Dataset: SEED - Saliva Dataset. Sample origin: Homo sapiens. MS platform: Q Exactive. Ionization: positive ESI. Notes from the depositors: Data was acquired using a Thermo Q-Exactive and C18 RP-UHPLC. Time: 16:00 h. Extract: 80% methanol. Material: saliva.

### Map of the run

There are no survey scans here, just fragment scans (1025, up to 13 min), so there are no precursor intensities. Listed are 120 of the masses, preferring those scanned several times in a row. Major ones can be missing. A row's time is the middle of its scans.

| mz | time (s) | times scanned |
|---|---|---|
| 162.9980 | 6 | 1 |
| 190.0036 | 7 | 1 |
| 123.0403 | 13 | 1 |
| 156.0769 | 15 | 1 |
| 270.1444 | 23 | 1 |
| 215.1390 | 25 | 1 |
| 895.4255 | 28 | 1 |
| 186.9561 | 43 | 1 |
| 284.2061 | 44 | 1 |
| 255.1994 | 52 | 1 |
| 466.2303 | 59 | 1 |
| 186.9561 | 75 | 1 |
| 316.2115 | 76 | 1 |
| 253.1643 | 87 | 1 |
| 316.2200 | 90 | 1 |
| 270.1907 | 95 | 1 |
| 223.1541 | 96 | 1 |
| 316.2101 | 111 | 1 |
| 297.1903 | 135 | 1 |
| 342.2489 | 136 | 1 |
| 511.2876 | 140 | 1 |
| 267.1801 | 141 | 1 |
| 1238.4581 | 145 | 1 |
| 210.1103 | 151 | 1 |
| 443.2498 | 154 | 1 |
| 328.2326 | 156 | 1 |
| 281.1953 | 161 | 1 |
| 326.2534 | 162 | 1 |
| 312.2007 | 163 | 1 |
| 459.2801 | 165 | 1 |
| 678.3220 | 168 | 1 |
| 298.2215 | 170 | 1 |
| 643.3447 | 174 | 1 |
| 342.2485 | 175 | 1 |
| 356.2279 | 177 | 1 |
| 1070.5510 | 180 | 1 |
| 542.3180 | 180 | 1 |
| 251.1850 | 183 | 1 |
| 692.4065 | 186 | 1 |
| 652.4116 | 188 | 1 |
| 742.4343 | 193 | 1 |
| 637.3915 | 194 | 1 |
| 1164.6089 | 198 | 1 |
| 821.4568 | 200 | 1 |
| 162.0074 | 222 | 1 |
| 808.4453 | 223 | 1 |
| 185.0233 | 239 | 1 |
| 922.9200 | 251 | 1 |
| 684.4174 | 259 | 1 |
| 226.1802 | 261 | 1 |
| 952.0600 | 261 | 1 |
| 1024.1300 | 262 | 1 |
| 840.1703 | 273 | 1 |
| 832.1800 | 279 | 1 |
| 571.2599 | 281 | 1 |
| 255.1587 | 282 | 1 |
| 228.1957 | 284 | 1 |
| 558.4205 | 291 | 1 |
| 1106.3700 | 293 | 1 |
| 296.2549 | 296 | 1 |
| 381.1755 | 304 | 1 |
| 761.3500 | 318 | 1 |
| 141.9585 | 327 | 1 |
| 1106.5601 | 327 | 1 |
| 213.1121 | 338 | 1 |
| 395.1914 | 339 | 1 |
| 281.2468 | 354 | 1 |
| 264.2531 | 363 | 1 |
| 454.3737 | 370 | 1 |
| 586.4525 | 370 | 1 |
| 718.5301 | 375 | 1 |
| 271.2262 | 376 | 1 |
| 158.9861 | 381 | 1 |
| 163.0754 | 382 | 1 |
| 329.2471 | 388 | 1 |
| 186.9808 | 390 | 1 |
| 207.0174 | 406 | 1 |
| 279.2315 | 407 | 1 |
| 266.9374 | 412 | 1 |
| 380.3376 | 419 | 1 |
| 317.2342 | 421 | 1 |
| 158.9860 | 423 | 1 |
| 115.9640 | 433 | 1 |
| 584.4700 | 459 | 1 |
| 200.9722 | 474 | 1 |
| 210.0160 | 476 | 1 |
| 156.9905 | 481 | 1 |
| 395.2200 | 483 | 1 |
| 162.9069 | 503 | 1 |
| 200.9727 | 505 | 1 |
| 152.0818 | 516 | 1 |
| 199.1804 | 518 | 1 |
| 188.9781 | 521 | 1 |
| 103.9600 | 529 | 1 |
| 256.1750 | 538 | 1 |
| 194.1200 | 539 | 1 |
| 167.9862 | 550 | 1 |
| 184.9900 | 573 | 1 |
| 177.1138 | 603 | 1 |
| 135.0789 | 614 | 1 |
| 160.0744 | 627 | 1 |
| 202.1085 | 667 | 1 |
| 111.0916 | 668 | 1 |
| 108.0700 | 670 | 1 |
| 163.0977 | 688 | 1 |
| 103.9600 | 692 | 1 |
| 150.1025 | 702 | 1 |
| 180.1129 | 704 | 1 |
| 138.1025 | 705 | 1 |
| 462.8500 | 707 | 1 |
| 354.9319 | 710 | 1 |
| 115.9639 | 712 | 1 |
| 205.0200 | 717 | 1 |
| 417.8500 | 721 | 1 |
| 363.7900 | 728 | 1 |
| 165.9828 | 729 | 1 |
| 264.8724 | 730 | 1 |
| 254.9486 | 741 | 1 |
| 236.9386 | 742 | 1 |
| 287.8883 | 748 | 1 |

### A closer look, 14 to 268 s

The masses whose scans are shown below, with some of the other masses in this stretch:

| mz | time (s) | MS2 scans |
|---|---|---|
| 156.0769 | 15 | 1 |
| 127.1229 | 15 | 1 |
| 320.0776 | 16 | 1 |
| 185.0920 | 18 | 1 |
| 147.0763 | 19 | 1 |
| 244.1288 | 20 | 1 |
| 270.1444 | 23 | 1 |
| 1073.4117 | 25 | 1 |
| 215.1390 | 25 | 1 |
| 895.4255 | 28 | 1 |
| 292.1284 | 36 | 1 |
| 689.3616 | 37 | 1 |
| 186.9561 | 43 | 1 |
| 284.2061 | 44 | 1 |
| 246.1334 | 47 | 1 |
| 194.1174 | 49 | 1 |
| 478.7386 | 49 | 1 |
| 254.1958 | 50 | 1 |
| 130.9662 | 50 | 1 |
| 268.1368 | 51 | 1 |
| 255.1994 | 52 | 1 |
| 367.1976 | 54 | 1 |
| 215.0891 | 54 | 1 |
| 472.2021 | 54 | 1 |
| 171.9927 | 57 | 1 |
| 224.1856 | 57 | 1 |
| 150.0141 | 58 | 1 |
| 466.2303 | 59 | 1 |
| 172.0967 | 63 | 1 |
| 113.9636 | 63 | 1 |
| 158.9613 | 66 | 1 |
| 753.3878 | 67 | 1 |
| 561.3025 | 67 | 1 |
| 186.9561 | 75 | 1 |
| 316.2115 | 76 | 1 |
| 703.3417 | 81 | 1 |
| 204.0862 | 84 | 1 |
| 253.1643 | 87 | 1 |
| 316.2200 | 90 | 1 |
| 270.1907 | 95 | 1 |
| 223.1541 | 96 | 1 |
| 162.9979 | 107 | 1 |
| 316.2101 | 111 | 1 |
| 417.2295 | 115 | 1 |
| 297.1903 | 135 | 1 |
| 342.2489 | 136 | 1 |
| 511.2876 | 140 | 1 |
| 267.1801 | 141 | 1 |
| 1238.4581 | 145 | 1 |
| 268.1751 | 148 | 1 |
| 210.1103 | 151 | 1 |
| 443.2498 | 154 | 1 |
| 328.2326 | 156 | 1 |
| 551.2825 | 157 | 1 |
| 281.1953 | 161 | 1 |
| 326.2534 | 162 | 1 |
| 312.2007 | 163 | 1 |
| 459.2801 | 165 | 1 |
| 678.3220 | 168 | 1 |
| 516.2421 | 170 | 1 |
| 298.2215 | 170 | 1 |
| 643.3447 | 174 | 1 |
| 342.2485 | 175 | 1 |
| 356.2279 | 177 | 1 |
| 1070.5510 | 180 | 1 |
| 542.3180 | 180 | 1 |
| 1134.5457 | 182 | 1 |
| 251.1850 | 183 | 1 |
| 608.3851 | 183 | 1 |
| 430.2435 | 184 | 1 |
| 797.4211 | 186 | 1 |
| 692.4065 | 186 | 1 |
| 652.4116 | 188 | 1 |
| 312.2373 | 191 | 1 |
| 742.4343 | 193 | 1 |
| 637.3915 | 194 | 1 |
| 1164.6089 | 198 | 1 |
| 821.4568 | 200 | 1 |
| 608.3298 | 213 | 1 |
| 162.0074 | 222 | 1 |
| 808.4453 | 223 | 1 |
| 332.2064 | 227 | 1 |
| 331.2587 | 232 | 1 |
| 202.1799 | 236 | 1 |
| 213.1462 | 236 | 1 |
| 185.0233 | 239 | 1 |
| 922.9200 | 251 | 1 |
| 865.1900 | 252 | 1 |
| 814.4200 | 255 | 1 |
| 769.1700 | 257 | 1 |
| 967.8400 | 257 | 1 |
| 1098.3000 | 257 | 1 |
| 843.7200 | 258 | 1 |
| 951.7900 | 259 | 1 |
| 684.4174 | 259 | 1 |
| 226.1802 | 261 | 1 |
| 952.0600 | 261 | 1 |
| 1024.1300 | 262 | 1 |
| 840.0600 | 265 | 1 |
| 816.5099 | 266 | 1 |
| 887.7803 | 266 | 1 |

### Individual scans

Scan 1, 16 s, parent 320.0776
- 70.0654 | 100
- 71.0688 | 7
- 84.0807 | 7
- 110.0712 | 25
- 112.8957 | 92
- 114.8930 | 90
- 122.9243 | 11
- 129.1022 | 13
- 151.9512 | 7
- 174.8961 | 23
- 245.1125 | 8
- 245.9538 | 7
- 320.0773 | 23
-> Fragments with one fitting formula: 110.0712 C5H8N3+, 84.0807 C5H10N+, 70.0654 C4H8N+.

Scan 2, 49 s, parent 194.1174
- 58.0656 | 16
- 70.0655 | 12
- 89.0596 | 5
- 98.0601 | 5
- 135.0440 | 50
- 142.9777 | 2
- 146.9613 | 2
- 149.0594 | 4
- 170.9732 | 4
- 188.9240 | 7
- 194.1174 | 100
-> Tentatively (4-carboxyphenyl)methyl-trimethylazanium, C[N+](C)(C)Cc1ccc(C(=O)O)cc1 or a related isomer (C11H16NO2, [M]+).
Ranked candidates for C11H16NO2 [M]+:
  (4-carboxyphenyl)methyl-trimethylazanium, C[N+](C)(C)Cc1ccc(C(=O)O)cc1, p=37%
  (3-carboxyphenyl)methyl-trimethylazanium, C[N+](C)(C)Cc1cccc(C(=O)O)c1, p=3%
  something else, p=60%
Peak assignments:
  58.0656 C3H8N+
  70.0655 C4H8N+
  98.0601 C5H8NO+ (C6H8O lost)
  135.0440 C8H7O2+ (C3H9N lost)
  149.0594 C9H9O2+ (C2H7N lost)
  194.1174 C11H16NO2+ precursor

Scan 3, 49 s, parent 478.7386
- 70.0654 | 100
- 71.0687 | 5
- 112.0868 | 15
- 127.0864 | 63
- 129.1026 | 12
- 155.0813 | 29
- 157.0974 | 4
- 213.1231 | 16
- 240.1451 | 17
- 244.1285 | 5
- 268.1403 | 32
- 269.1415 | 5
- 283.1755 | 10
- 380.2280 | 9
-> Fragments with one fitting formula: 129.1026 C6H13N2O+, 127.0864 C6H11N2O+, 112.0868 C5H10N3+, 70.0654 C4H8N+.

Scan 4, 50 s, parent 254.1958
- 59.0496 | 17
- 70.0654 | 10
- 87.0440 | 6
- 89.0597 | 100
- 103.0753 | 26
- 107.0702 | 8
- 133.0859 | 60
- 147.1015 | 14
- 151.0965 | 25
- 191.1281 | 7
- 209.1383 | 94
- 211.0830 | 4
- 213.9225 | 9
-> Likely formula C11H24O5 ([M+NH4]+, ion C11H28NO5+).
Ranked candidates for C11H24O5 [M+NH4]+:
  2-[2-[2-(1-ethoxypropan-2-yloxy)ethoxy]ethoxy]ethanol, CCOCC(C)OCCOCCOCCO, p=15%
  CCOC(C)COCCOCCOCCO (in silico), p=7%
  something else, p=78%
Peak assignments:
  59.0496 C3H7O+
  87.0440 C4H7O2+
  89.0597 C4H9O2+
  103.0753 C5H11O2+
  107.0702 C4H11O3+
  133.0859 C6H13O3+
  151.0965 C6H15O4+
  191.1281 C9H19O4+
  209.1383 C9H21O5+ (C2H7N lost)

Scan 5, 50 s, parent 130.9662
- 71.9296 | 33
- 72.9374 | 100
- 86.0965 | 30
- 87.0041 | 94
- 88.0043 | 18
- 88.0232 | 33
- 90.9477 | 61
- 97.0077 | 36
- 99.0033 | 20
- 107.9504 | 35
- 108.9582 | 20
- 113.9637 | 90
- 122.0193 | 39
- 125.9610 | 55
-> Probably not a sample metabolite as such: iron adduct ion, FeC2H5NO2+.

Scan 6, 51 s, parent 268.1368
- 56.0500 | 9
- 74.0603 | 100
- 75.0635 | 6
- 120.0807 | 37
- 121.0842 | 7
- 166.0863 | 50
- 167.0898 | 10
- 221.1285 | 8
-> Candidate ion formulas, none certain: C14H22NO2S+, score 0.88. The first would be C14H21NO2S as [M+H]+. Assuming C14H22NO2S+: fragment formulas: 166.0863 C9H12NO2+, 120.0807 C8H10N+, 74.0603 C3H8NO+, 56.0500 C3H6N+.

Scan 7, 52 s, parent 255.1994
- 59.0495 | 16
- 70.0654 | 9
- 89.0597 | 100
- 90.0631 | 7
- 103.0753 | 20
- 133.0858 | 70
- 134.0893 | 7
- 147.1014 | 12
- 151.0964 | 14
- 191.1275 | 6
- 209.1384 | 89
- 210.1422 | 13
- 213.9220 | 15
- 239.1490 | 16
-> Tentative composition C11H28NO5+. The selected precursor is its M+1 isotope peak.

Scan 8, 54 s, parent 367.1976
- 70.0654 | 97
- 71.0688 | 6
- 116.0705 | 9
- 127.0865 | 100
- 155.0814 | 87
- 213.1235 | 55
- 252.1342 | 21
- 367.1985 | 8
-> Tentatively NCC(=O)N1CCCC1C(=O)N1CCCC1C(=O)N1CCCC1C(=O)O or a related isomer (C17H26N4O5, [M+H]+).
Peak assignments:
  70.0654 C4H8N+
  116.0705 C5H10NO2+
  127.0865 C6H11N2O+
  155.0814 C7H11N2O2+
  213.1235 C10H17N2O3+
  252.1342 C12H18N3O3+
  367.1985 C17H27N4O5+ precursor

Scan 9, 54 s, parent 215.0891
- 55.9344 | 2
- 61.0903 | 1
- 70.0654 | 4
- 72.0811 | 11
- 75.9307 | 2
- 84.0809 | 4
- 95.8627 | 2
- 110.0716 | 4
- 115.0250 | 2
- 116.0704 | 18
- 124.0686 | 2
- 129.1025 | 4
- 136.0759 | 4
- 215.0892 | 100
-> Fragments with one fitting formula: 136.0759 C8H10NO+, 84.0809 C5H10N+, 72.0811 C4H10N+, 70.0654 C4H8N+.

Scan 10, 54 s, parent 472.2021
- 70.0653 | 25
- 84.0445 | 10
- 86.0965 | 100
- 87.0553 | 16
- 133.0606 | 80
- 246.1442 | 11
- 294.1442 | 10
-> Tentative composition C19H30N5O9+.
Ranked candidates for C19H29N5O9 [M+H]+:
  CC(C)CC(NC(=O)C(CC(=O)O)NC(=O)C1CCC(=O)N1)C(=O)NC(CC(N)=O)C(=O)O (in silico), p=15%
  something else, p=85%
Peak assignments:
  70.0653 C4H8N+
  84.0445 C4H6NO+
  86.0965 C5H12N+
  87.0553 C3H7N2O+
  133.0606 C4H9N2O3+
  246.1442 C10H20N3O4+
  294.1442 C14H20N3O4+

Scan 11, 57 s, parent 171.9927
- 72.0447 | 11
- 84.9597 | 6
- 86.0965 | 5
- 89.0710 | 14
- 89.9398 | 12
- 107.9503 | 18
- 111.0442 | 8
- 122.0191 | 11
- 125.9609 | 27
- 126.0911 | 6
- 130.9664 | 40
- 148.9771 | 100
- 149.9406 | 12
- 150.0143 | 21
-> Reads as inorganic or metal-containing ion.

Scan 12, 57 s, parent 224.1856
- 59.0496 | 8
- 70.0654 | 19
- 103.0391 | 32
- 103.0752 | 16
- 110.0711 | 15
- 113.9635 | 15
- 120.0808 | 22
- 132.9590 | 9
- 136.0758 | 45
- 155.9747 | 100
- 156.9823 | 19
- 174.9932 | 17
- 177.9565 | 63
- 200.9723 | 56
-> Tentative composition C10H26NO4+. A better scan would help confirm this. Some main peaks are unassigned, so the spectrum may be mixed.

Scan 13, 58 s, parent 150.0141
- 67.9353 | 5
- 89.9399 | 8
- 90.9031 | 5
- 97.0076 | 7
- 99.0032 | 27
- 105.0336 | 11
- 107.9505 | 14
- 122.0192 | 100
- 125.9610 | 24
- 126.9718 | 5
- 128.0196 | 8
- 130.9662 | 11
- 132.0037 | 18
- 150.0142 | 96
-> Neutral losses: H2O to 132.0037, CO to 122.0192.

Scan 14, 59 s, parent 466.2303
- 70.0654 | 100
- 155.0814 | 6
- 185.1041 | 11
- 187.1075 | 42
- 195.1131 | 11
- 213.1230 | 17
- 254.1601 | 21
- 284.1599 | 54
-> Fragments with one fitting formula: 155.0814 C7H11N2O2+, 70.0654 C4H8N+.

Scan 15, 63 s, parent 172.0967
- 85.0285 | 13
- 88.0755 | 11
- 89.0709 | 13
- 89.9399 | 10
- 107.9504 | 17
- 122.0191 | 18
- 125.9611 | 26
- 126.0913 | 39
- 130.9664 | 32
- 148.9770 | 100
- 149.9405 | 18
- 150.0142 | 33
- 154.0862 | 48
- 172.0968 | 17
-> Likely formula C8H13NO3 ([M+H]+, ion C8H14NO3+). Some main peaks are unassigned, so the spectrum may be mixed.

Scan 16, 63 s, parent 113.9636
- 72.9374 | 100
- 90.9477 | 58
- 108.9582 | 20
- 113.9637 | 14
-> Probably not a sample metabolite as such: iron adduct ion, FeC2H4NO+.

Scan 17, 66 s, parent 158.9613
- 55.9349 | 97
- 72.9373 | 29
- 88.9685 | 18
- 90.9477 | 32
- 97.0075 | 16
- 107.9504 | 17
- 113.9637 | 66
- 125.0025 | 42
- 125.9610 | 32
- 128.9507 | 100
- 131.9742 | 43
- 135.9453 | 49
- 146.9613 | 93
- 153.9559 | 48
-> Reads as salt cluster ion.

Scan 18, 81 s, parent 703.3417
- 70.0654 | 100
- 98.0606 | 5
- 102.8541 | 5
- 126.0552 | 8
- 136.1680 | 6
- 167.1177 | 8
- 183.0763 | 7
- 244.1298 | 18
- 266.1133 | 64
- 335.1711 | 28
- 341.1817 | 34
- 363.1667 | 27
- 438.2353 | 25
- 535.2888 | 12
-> Fragments with one fitting formula: 126.0552 C6H8NO2+, 98.0606 C5H8NO+, 70.0654 C4H8N+.

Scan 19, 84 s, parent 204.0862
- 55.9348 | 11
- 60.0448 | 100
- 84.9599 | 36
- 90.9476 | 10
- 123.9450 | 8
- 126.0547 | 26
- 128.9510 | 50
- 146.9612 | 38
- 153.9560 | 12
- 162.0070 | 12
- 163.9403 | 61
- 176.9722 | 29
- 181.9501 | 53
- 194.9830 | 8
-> Tentative composition C8H14NO5+. This spectrum alone may not be enough to confirm it. Some main peaks are unassigned, so the spectrum may be mixed.

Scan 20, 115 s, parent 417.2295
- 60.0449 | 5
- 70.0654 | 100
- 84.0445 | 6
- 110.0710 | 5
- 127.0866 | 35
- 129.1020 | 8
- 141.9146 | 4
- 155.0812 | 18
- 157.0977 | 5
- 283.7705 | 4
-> Fragments with one fitting formula: 127.0866 C6H11N2O+, 84.0445 C4H6NO+, 70.0654 C4H8N+, 60.0449 C2H6NO+. Candidate ion formulas, none certain: C23H34N2O3P+, score 0.48.

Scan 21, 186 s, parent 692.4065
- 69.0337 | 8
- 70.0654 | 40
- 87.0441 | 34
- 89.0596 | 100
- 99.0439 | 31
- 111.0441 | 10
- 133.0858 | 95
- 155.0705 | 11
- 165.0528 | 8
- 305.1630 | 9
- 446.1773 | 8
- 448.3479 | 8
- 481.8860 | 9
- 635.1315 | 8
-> Composition C30H62NO16+; not identified further.
Peak assignments:
  69.0337 C4H5O+
  87.0441 C4H7O2+
  89.0596 C4H9O2+
  99.0439 C5H7O2+
  111.0441 C6H7O2+
  133.0858 C6H13O3+
  155.0705 C8H11O3+

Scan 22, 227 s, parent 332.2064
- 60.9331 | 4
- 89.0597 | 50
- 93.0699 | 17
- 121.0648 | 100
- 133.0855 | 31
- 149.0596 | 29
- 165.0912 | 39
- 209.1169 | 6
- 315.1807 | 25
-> Composition C16H30NO6+; not identified further.
Peak assignments:
  89.0597 C4H9O2+
  93.0699 C7H9+
  121.0648 C8H9O+
  133.0855 C6H13O3+
  149.0596 C9H9O2+
  165.0912 C10H13O2+
  315.1807 C16H27O6+ (NH3 lost)

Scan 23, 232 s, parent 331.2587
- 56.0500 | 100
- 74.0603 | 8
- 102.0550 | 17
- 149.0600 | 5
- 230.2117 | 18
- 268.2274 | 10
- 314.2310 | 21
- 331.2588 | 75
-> Likely formula C17H34N2O4 ([M+H]+, ion C17H35N2O4+).
Peak assignments:
  56.0500 C3H6N+
  74.0603 C3H8NO+
  102.0550 C4H8NO2+
  149.0600 C9H9O2+
  230.2117 C13H28NO2+
  268.2274 C16H30NO2+ (CH5NO2 lost)
  331.2588 C17H35N2O4+ precursor

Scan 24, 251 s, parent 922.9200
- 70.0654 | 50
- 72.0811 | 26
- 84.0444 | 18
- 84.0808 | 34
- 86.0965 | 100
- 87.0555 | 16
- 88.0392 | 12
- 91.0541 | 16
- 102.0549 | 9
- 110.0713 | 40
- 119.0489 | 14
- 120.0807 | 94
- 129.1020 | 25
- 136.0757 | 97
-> Fragments with one fitting formula: 136.0757 C8H10NO+, 120.0807 C8H10N+, 110.0713 C5H8N3+, 102.0549 C4H8NO2+, 91.0541 C7H7+, 88.0392 C3H6NO2+, 87.0555 C3H7N2O+, 86.0965 C5H12N+, 84.0808 C5H10N+, 84.0444 C4H6NO+, 72.0811 C4H10N+, 70.0654 C4H8N+.

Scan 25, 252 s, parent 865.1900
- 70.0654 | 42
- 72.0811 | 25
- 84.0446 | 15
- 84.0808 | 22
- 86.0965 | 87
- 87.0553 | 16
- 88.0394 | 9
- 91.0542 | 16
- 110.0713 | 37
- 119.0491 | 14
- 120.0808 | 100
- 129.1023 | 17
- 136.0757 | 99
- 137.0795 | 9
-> Fragments with one fitting formula: 136.0757 C8H10NO+, 129.1023 C6H13N2O+, 120.0808 C8H10N+, 110.0713 C5H8N3+, 91.0542 C7H7+, 88.0394 C3H6NO2+, 87.0553 C3H7N2O+, 86.0965 C5H12N+, 84.0808 C5H10N+, 84.0446 C4H6NO+, 72.0811 C4H10N+, 70.0654 C4H8N+.

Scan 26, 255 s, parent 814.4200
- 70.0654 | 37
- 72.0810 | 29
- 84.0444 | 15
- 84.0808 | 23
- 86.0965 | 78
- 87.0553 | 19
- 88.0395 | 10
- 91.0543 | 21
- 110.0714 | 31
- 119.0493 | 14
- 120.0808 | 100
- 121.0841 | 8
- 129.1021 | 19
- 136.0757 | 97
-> Fragments with one fitting formula: 136.0757 C8H10NO+, 129.1021 C6H13N2O+, 120.0808 C8H10N+, 110.0714 C5H8N3+, 91.0543 C7H7+, 88.0395 C3H6NO2+, 87.0553 C3H7N2O+, 86.0965 C5H12N+, 84.0808 C5H10N+, 84.0444 C4H6NO+, 72.0810 C4H10N+, 70.0654 C4H8N+.

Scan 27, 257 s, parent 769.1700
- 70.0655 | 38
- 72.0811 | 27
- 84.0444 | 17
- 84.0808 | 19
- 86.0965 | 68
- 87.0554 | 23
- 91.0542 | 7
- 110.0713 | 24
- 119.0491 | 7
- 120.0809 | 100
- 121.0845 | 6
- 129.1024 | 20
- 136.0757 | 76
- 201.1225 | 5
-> Fragments with one fitting formula: 136.0757 C8H10NO+, 129.1024 C6H13N2O+, 120.0809 C8H10N+, 110.0713 C5H8N3+, 91.0542 C7H7+, 87.0554 C3H7N2O+, 86.0965 C5H12N+, 84.0808 C5H10N+, 84.0444 C4H6NO+, 72.0811 C4H10N+, 70.0655 C4H8N+.

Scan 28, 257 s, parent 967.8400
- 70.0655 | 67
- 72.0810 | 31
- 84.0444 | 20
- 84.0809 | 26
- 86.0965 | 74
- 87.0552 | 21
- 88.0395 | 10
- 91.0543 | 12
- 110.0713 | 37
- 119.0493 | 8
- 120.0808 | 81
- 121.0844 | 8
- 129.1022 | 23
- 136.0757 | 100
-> Fragments with one fitting formula: 136.0757 C8H10NO+, 129.1022 C6H13N2O+, 120.0808 C8H10N+, 110.0713 C5H8N3+, 91.0543 C7H7+, 88.0395 C3H6NO2+, 87.0552 C3H7N2O+, 86.0965 C5H12N+, 84.0809 C5H10N+, 84.0444 C4H6NO+, 72.0810 C4H10N+, 70.0655 C4H8N+.

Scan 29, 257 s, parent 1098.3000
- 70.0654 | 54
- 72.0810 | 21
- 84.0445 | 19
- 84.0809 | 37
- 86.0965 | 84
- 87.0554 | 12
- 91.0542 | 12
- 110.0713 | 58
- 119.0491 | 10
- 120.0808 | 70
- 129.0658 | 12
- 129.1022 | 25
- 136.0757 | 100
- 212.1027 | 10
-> Fragments with one fitting formula: 136.0757 C8H10NO+, 129.1022 C6H13N2O+, 129.0658 C5H9N2O2+, 120.0808 C8H10N+, 110.0713 C5H8N3+, 91.0542 C7H7+, 87.0554 C3H7N2O+, 86.0965 C5H12N+, 84.0809 C5H10N+, 84.0445 C4H6NO+, 72.0810 C4H10N+, 70.0654 C4H8N+.

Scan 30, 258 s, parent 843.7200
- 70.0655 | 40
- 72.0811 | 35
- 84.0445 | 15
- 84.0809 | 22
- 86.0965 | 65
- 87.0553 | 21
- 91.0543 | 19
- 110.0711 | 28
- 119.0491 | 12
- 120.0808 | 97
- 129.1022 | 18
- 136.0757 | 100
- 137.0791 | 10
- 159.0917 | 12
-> Fragments with one fitting formula: 159.0917 C10H11N2+, 136.0757 C8H10NO+, 129.1022 C6H13N2O+, 120.0808 C8H10N+, 110.0711 C5H8N3+, 91.0543 C7H7+, 87.0553 C3H7N2O+, 86.0965 C5H12N+, 84.0809 C5H10N+, 84.0445 C4H6NO+, 72.0811 C4H10N+, 70.0655 C4H8N+.

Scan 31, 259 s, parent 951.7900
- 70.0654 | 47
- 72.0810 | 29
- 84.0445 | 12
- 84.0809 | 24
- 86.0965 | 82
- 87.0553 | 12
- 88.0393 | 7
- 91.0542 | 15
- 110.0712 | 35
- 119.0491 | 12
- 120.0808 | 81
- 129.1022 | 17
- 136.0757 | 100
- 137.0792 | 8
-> Fragments with one fitting formula: 136.0757 C8H10NO+, 129.1022 C6H13N2O+, 120.0808 C8H10N+, 110.0712 C5H8N3+, 91.0542 C7H7+, 88.0393 C3H6NO2+, 87.0553 C3H7N2O+, 86.0965 C5H12N+, 84.0809 C5H10N+, 84.0445 C4H6NO+, 72.0810 C4H10N+, 70.0654 C4H8N+.

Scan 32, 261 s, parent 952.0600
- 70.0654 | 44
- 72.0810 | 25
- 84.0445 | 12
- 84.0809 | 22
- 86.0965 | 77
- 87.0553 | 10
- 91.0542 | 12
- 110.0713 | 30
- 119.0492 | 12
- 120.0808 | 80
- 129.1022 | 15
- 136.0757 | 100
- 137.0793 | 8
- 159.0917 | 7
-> Fragments with one fitting formula: 159.0917 C10H11N2+, 136.0757 C8H10NO+, 129.1022 C6H13N2O+, 120.0808 C8H10N+, 110.0713 C5H8N3+, 91.0542 C7H7+, 87.0553 C3H7N2O+, 86.0965 C5H12N+, 84.0809 C5H10N+, 84.0445 C4H6NO+, 72.0810 C4H10N+, 70.0654 C4H8N+.

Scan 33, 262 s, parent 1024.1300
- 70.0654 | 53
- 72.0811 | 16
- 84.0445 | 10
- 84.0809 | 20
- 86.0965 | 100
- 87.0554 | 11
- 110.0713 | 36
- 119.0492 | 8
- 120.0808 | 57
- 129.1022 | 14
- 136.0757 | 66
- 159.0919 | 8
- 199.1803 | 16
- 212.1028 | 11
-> Fragments with one fitting formula: 159.0919 C10H11N2+, 136.0757 C8H10NO+, 129.1022 C6H13N2O+, 120.0808 C8H10N+, 110.0713 C5H8N3+, 87.0554 C3H7N2O+, 86.0965 C5H12N+, 84.0809 C5H10N+, 84.0445 C4H6NO+, 72.0811 C4H10N+, 70.0654 C4H8N+.

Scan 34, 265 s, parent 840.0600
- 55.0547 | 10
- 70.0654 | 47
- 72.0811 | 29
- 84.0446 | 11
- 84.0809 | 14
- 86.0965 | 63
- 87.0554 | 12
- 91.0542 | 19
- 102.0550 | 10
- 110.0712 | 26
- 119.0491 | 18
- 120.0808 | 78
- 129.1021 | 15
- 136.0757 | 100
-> Fragments with one fitting formula: 136.0757 C8H10NO+, 129.1021 C6H13N2O+, 120.0808 C8H10N+, 110.0712 C5H8N3+, 102.0550 C4H8NO2+, 91.0542 C7H7+, 87.0554 C3H7N2O+, 86.0965 C5H12N+, 84.0809 C5H10N+, 84.0446 C4H6NO+, 72.0811 C4H10N+, 70.0654 C4H8N+, 55.0547 C4H7+.

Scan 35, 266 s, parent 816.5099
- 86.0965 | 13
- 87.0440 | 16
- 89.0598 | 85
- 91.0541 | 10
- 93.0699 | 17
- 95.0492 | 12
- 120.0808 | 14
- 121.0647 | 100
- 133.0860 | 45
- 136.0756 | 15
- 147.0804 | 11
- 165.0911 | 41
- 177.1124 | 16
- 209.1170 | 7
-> Fragments with one fitting formula: 136.0756 C8H10NO+, 133.0860 C6H13O3+, 121.0647 C8H9O+, 120.0808 C8H10N+, 95.0492 C6H7O+, 93.0699 C7H9+, 91.0541 C7H7+, 89.0598 C4H9O2+, 87.0440 C4H7O2+, 86.0965 C5H12N+.

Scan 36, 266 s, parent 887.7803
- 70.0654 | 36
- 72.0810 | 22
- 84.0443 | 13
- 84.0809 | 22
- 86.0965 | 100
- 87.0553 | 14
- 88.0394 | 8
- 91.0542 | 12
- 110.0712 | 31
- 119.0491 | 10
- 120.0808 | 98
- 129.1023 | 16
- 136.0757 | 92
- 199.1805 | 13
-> Fragments with one fitting formula: 136.0757 C8H10NO+, 129.1023 C6H13N2O+, 120.0808 C8H10N+, 110.0712 C5H8N3+, 91.0542 C7H7+, 88.0394 C3H6NO2+, 87.0553 C3H7N2O+, 86.0965 C5H12N+, 84.0809 C5H10N+, 84.0443 C4H6NO+, 72.0810 C4H10N+, 70.0654 C4H8N+.

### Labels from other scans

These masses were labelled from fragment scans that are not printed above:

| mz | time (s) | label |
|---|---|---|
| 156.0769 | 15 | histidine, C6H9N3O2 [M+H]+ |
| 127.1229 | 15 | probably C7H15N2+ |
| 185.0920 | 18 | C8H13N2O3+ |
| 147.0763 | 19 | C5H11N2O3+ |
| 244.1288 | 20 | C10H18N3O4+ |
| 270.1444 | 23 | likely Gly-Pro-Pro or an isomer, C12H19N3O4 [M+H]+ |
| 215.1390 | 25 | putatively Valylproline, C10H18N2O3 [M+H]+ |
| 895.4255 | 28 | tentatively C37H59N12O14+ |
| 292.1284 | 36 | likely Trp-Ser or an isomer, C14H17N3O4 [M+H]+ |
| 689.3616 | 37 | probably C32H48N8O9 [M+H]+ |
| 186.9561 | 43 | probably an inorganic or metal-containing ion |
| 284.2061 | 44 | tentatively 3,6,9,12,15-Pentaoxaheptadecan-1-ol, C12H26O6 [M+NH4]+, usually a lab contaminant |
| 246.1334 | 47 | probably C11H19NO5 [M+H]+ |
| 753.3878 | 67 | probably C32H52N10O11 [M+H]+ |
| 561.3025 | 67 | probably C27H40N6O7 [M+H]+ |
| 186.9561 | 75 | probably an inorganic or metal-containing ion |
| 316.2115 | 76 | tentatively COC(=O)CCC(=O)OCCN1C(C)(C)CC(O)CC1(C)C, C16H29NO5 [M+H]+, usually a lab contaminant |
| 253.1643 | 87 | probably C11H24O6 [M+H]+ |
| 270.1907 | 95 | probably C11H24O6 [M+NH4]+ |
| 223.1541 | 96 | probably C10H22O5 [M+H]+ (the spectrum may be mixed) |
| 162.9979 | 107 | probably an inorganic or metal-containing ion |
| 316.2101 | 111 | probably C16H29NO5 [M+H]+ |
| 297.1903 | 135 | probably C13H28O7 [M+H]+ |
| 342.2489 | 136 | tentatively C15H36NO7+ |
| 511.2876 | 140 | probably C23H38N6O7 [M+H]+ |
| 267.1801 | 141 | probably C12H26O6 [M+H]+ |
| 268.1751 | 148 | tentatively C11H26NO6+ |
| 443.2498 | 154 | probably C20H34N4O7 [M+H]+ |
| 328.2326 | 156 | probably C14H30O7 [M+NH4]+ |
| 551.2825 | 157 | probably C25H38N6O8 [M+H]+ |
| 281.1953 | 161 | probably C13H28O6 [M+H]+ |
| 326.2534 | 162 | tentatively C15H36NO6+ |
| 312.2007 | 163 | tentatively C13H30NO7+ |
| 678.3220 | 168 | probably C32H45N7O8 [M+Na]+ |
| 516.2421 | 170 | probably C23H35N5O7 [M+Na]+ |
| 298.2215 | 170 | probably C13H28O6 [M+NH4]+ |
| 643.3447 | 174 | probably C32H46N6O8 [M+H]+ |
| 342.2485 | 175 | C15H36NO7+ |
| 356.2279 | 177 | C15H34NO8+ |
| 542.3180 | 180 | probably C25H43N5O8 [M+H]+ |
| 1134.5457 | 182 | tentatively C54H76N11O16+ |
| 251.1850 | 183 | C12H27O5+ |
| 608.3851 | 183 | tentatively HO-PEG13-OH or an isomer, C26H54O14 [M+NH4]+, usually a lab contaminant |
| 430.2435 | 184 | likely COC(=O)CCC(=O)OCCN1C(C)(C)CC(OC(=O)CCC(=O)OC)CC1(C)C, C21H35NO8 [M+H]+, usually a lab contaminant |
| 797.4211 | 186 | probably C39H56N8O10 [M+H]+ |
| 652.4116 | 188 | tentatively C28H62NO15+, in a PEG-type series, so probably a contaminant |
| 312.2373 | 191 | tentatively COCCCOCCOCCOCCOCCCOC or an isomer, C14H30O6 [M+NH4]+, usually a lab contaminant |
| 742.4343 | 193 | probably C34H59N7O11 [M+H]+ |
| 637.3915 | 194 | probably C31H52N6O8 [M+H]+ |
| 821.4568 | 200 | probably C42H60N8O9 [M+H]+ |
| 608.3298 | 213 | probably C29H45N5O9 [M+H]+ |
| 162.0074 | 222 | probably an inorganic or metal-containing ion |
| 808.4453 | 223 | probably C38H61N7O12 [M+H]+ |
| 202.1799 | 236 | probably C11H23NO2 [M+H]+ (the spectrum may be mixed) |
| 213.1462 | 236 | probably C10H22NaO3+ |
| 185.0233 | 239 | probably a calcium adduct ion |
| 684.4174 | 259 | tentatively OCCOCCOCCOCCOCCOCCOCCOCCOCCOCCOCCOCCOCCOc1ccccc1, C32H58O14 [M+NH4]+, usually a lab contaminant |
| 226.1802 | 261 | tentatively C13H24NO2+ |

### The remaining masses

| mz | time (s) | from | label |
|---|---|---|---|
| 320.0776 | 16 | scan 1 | unlabelled |
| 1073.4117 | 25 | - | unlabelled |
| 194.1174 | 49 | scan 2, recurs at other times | tentatively (4-carboxyphenyl)methyl-trimethylazanium or an isomer, C11H16NO2 [M]+, usually a lab contaminant (perhaps background, or a peak's tail) |
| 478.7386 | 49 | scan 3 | unlabelled |
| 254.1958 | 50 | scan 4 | probably C11H24O5 [M+NH4]+ |
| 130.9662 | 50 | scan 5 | probably an iron adduct ion |
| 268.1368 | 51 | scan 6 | unlabelled |
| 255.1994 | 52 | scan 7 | perhaps an isotope peak of C11H28NO5+ |
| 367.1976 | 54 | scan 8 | tentatively NCC(=O)N1CCCC1C(=O)N1CCCC1C(=O)N1CCCC1C(=O)O or an isomer, C17H26N4O5 [M+H]+ |
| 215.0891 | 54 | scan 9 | unlabelled |
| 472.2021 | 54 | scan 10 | tentatively C19H30N5O9+ |
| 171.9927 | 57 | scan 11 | probably an inorganic or metal-containing ion |
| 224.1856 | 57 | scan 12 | tentatively C10H26NO4+ (the spectrum may be mixed) |
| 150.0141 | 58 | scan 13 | unlabelled |
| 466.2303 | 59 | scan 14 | unlabelled |
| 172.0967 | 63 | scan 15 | probably C8H13NO3 [M+H]+ (the spectrum may be mixed) |
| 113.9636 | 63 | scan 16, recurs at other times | probably an iron adduct ion (perhaps background, or a peak's tail) |
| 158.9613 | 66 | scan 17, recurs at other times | probably a salt cluster ion (perhaps background, or a peak's tail) |
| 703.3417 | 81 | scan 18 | unlabelled |
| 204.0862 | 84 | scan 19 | tentatively C8H14NO5+ (the spectrum may be mixed) |
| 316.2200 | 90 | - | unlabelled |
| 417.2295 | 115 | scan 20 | unlabelled |
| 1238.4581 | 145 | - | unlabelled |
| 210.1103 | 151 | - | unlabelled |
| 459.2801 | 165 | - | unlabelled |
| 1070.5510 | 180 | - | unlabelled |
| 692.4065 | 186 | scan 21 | C30H62NO16+ |
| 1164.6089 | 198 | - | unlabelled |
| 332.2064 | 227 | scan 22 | C16H30NO6+, in a PEG-type series, so probably a contaminant |
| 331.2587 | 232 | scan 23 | probably C17H34N2O4 [M+H]+ |
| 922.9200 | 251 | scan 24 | unlabelled |
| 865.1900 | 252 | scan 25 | unlabelled |
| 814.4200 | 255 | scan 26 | unlabelled |
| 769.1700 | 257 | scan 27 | unlabelled |
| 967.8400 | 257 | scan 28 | unlabelled |
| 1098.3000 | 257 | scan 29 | unlabelled |
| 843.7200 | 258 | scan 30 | unlabelled |
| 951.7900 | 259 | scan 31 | unlabelled |
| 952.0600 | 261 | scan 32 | unlabelled |
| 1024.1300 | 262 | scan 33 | unlabelled |
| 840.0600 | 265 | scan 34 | unlabelled |
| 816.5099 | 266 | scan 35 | unlabelled |
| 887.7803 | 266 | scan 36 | unlabelled |